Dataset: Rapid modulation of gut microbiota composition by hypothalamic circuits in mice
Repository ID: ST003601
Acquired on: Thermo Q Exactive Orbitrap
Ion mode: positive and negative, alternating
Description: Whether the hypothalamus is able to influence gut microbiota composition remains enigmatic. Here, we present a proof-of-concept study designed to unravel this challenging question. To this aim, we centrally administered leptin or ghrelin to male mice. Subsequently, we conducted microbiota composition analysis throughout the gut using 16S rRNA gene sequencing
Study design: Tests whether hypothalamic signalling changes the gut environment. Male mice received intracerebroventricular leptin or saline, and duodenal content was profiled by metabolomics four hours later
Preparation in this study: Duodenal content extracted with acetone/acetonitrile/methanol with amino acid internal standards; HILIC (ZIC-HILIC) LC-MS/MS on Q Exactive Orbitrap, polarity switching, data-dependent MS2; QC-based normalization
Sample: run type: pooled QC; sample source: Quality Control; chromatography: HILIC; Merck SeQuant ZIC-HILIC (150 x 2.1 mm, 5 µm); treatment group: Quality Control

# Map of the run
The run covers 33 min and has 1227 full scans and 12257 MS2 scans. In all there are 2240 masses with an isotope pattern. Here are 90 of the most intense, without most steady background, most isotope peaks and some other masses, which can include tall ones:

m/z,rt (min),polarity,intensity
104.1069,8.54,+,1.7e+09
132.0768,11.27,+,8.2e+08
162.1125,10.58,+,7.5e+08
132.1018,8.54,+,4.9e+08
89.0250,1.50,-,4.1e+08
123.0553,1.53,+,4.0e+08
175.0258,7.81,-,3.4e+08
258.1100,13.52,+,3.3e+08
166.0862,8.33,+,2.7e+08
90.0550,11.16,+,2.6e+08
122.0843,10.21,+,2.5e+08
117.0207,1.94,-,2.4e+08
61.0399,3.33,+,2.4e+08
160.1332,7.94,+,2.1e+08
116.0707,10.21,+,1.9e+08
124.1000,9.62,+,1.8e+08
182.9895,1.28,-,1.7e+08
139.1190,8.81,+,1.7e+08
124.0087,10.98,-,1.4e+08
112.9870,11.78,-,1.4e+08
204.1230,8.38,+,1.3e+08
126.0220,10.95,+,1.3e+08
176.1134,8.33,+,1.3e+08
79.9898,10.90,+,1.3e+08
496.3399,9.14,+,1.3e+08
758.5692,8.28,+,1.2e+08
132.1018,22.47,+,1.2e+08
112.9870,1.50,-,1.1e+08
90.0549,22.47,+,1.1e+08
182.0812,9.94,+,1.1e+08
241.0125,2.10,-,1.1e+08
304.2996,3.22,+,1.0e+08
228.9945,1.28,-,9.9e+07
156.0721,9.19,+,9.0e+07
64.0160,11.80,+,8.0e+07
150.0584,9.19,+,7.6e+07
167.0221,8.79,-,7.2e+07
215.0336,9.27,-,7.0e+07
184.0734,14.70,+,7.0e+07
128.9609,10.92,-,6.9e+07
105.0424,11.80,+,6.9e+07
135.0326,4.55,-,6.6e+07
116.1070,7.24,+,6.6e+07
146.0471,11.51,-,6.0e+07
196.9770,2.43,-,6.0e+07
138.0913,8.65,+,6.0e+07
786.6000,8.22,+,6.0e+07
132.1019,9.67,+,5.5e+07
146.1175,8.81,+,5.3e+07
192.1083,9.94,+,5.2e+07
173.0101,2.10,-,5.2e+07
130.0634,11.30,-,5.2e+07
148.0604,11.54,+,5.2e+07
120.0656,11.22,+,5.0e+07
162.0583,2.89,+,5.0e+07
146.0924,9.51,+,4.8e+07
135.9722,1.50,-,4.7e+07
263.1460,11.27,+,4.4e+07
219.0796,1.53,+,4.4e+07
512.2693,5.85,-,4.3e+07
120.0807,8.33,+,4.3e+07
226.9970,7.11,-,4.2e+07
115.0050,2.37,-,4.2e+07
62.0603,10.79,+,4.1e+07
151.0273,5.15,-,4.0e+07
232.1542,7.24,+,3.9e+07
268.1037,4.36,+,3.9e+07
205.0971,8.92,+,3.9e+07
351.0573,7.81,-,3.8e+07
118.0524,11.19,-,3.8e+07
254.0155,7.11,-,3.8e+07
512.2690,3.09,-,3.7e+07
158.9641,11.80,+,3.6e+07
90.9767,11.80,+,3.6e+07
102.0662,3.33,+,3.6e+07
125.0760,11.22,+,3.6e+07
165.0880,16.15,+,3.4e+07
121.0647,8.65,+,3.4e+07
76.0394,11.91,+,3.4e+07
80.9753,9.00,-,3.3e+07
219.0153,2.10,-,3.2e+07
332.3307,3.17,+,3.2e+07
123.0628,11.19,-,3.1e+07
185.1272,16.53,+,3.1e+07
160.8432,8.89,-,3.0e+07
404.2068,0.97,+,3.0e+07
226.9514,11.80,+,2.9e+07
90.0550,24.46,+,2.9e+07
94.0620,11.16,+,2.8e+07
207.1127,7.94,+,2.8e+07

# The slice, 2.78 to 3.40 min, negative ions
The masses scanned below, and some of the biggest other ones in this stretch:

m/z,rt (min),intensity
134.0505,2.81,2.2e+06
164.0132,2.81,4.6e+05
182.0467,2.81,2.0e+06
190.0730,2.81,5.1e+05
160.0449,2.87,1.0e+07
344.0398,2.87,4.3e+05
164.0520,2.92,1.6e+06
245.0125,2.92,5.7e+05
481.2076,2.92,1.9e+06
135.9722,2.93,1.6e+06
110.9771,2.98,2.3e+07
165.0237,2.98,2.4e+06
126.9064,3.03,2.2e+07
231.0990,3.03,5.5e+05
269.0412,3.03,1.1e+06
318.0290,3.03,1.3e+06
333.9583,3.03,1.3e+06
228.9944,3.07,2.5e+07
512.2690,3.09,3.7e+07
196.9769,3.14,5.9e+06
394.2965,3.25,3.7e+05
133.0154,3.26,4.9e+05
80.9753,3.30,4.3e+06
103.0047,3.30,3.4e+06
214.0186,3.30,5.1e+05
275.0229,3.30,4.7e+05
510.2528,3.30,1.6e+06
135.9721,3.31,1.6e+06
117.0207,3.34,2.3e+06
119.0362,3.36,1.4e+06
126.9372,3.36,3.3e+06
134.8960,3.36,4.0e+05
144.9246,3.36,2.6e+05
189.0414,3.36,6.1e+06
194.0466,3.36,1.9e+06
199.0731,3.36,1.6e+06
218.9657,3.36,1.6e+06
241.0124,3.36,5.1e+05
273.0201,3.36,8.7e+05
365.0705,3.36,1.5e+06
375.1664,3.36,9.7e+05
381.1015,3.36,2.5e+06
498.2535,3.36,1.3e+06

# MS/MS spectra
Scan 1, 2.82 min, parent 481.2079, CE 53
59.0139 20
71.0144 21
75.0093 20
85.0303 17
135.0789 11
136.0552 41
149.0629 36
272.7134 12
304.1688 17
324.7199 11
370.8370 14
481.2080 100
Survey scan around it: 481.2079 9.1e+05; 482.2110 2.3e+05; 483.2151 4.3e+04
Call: C24H33O10-; most likely C24H34O10 as [M-H]-. No structure assigned.

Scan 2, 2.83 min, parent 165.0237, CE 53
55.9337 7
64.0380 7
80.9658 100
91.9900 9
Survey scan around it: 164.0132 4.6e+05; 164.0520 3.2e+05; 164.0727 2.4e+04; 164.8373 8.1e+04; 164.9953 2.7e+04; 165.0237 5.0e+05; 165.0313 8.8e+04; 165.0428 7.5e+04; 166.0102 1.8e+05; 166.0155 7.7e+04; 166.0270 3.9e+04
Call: Reads as inorganic or metal-containing ion. Estimated probability 0.65.

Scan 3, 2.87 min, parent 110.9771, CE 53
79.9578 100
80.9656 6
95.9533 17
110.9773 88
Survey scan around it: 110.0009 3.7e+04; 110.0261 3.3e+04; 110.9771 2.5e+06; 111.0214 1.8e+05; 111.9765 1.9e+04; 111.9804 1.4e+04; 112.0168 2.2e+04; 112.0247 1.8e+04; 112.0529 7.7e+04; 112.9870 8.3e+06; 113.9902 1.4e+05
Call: Reads as inorganic or metal-containing ion. Estimated probability 0.80.

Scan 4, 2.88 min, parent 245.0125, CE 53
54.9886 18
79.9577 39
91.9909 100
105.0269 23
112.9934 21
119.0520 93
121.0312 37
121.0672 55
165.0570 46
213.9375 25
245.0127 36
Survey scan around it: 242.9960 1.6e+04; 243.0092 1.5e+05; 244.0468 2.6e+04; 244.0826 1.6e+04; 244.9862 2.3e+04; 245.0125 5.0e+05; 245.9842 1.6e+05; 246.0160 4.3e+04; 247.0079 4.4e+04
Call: Tentatively 3-(3-Hydroxyphenyl)propionic acid sulfate, O=C(O)CCc1cccc(OS(=O)(=O)O)c1 or a related isomer (C9H10O6S, [M-H]-).

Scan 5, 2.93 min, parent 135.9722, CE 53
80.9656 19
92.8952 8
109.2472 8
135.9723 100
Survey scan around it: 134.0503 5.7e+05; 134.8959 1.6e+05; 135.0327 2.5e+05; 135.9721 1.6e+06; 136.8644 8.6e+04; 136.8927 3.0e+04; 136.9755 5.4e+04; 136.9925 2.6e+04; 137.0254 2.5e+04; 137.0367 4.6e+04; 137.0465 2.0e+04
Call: Reads as inorganic or metal-containing ion. This scan alone may not settle the call. Estimated probability 0.78.

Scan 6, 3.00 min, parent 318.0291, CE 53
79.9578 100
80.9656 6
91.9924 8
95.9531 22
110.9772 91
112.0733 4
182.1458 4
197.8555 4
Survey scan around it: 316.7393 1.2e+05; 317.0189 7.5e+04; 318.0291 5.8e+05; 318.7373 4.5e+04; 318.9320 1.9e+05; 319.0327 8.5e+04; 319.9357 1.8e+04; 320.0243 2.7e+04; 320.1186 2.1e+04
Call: Reads as inorganic or metal-containing ion. Estimated probability 0.80.

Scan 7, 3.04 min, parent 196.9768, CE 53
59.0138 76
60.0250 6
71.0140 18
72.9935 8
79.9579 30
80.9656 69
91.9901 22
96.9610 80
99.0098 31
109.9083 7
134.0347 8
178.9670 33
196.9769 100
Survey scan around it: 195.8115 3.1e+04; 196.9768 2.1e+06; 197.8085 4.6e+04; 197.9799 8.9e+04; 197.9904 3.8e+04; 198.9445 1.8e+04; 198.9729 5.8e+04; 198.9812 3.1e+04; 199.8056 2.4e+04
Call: Losses from the precursor: H2O to 178.9670. No formula scored well. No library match.

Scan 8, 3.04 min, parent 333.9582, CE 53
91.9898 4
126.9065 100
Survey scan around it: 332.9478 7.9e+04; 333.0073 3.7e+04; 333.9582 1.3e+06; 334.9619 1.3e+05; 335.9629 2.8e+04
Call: Reads as inorganic or metal-containing ion. Estimated probability 0.65.

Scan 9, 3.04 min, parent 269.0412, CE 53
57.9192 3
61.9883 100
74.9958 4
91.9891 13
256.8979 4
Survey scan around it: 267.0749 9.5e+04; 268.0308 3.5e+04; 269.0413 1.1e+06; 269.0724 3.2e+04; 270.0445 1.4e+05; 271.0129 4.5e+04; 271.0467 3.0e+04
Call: Ion formula probably C10H9N2O7-. This scan alone may not settle the call. Estimated probability 0.84.

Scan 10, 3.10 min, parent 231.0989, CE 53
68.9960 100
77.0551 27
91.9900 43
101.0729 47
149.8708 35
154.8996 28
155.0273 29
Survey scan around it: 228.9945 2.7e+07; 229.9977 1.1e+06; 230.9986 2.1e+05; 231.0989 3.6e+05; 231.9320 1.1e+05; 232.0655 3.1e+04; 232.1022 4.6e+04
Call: Ion formula probably C9H15N2O5-. This scan alone may not settle the call. Some main peaks are unassigned, so the spectrum may be mixed.

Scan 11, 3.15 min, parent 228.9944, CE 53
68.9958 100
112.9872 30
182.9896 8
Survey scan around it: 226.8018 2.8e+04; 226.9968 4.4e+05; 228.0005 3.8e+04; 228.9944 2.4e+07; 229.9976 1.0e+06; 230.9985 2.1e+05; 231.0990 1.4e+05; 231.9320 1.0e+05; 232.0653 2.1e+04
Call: Ion formula probably C4H3F6O4-. Estimated probability 0.84.
Annotated peaks:
- 182.9896 = C3HF6O2-
- 68.9958 = CF3-

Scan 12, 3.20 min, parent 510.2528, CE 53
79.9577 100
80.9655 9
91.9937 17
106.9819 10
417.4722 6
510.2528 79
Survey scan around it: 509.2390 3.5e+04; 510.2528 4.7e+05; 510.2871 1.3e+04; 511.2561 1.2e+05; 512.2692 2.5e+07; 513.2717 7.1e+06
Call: Ion formula probably C26H40NO7S-. Estimated probability 0.68. Class: Steroids and steroid derivatives.
Annotated peaks:
- 510.2528 = C26H40NO7S- precursor
- 106.9819 = C2H3O3S-
- 80.9655 = HO3S-

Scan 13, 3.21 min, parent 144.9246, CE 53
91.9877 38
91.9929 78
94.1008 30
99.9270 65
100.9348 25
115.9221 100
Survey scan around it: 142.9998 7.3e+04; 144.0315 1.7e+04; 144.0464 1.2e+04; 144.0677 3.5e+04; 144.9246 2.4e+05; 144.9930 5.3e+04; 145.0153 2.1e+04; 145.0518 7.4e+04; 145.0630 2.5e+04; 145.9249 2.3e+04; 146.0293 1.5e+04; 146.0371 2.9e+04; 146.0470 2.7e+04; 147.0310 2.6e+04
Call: Reads as inorganic or metal-containing ion. This scan alone may not settle the call. Estimated probability 0.78.

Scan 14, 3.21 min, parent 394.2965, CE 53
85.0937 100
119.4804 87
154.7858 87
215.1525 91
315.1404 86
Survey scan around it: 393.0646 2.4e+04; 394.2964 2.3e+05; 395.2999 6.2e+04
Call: Ion formula probably C23H40NO4-. Some main peaks are unassigned, so the spectrum may be mixed.

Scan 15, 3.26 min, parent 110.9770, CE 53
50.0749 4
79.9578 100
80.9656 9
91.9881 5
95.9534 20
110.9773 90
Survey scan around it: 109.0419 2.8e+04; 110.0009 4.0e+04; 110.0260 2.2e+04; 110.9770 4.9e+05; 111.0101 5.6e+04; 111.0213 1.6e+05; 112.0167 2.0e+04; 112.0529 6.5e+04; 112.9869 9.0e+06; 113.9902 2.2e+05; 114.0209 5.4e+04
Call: Reads as inorganic or metal-containing ion. Estimated probability 0.80.

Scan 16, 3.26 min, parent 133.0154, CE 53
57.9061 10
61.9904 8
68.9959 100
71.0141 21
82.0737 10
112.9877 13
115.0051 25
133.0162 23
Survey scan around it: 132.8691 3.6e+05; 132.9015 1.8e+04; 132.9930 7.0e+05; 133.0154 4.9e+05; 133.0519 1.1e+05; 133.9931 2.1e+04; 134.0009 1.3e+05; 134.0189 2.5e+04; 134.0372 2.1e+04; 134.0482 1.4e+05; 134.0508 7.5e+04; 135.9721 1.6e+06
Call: Ion formula probably C5HN4O-. This scan alone may not settle the call. Some main peaks are unassigned, so the spectrum may be mixed. The spectrum may be mixed.

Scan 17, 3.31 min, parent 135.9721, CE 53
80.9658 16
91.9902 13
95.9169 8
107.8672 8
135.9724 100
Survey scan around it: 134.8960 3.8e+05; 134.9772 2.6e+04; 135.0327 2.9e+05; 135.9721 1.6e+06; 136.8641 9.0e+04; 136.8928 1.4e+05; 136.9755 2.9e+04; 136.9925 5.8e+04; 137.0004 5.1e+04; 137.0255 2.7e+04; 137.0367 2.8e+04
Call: Reads as inorganic or metal-containing ion. Estimated probability 0.65.

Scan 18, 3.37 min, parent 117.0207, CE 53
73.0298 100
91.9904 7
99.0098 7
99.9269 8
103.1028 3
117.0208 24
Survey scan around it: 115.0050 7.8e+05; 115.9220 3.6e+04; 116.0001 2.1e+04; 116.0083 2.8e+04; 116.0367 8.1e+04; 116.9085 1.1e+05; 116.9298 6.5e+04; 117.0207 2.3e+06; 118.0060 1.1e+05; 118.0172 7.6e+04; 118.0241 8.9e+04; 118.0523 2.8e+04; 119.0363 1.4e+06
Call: Losses from the precursor: CO2 to 73.0298. No formula scored well. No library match.

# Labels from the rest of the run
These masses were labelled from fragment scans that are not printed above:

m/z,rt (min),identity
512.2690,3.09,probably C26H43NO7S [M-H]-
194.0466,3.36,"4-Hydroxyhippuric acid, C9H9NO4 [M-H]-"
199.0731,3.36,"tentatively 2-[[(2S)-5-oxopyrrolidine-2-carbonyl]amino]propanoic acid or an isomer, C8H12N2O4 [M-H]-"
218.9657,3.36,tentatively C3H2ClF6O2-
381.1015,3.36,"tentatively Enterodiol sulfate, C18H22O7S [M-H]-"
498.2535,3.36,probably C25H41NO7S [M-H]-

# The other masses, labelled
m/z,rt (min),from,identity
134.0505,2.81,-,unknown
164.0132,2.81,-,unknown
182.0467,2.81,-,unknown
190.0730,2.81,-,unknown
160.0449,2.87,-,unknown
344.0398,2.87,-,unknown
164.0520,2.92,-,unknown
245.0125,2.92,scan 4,"tentatively 3-(3-Hydroxyphenyl)propionic acid sulfate or an isomer, C9H10O6S [M-H]-"
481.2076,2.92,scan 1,probably C24H34O10 [M-H]-
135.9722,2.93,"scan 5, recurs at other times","probably an inorganic or metal-containing ion (perhaps background, or a peak's tail)"
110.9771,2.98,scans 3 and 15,probably an inorganic or metal-containing ion
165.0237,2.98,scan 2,probably an inorganic or metal-containing ion
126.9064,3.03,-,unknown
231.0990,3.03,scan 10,tentatively C9H15N2O5- (the spectrum may be mixed)
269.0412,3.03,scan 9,tentatively C10H9N2O7-
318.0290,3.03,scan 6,probably an inorganic or metal-containing ion
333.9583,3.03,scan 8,probably an inorganic or metal-containing ion
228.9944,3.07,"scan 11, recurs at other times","tentatively C4H3F6O4- (perhaps background, or a peak's tail)"
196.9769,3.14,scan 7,unknown
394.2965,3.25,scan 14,tentatively C23H40NO4- (the spectrum may be mixed)
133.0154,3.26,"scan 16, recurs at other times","tentatively C5HN4O- (the spectrum may be mixed) (perhaps background, or a peak's tail)"
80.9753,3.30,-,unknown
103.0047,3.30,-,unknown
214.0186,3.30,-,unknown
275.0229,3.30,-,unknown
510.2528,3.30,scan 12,tentatively C26H40NO7S-
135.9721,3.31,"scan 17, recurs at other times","probably an inorganic or metal-containing ion (perhaps background, or a peak's tail)"
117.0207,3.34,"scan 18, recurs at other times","unknown (perhaps background, or a peak's tail)"
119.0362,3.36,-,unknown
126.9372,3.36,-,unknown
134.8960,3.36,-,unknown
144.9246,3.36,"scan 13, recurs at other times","probably an inorganic or metal-containing ion (perhaps background, or a peak's tail)"
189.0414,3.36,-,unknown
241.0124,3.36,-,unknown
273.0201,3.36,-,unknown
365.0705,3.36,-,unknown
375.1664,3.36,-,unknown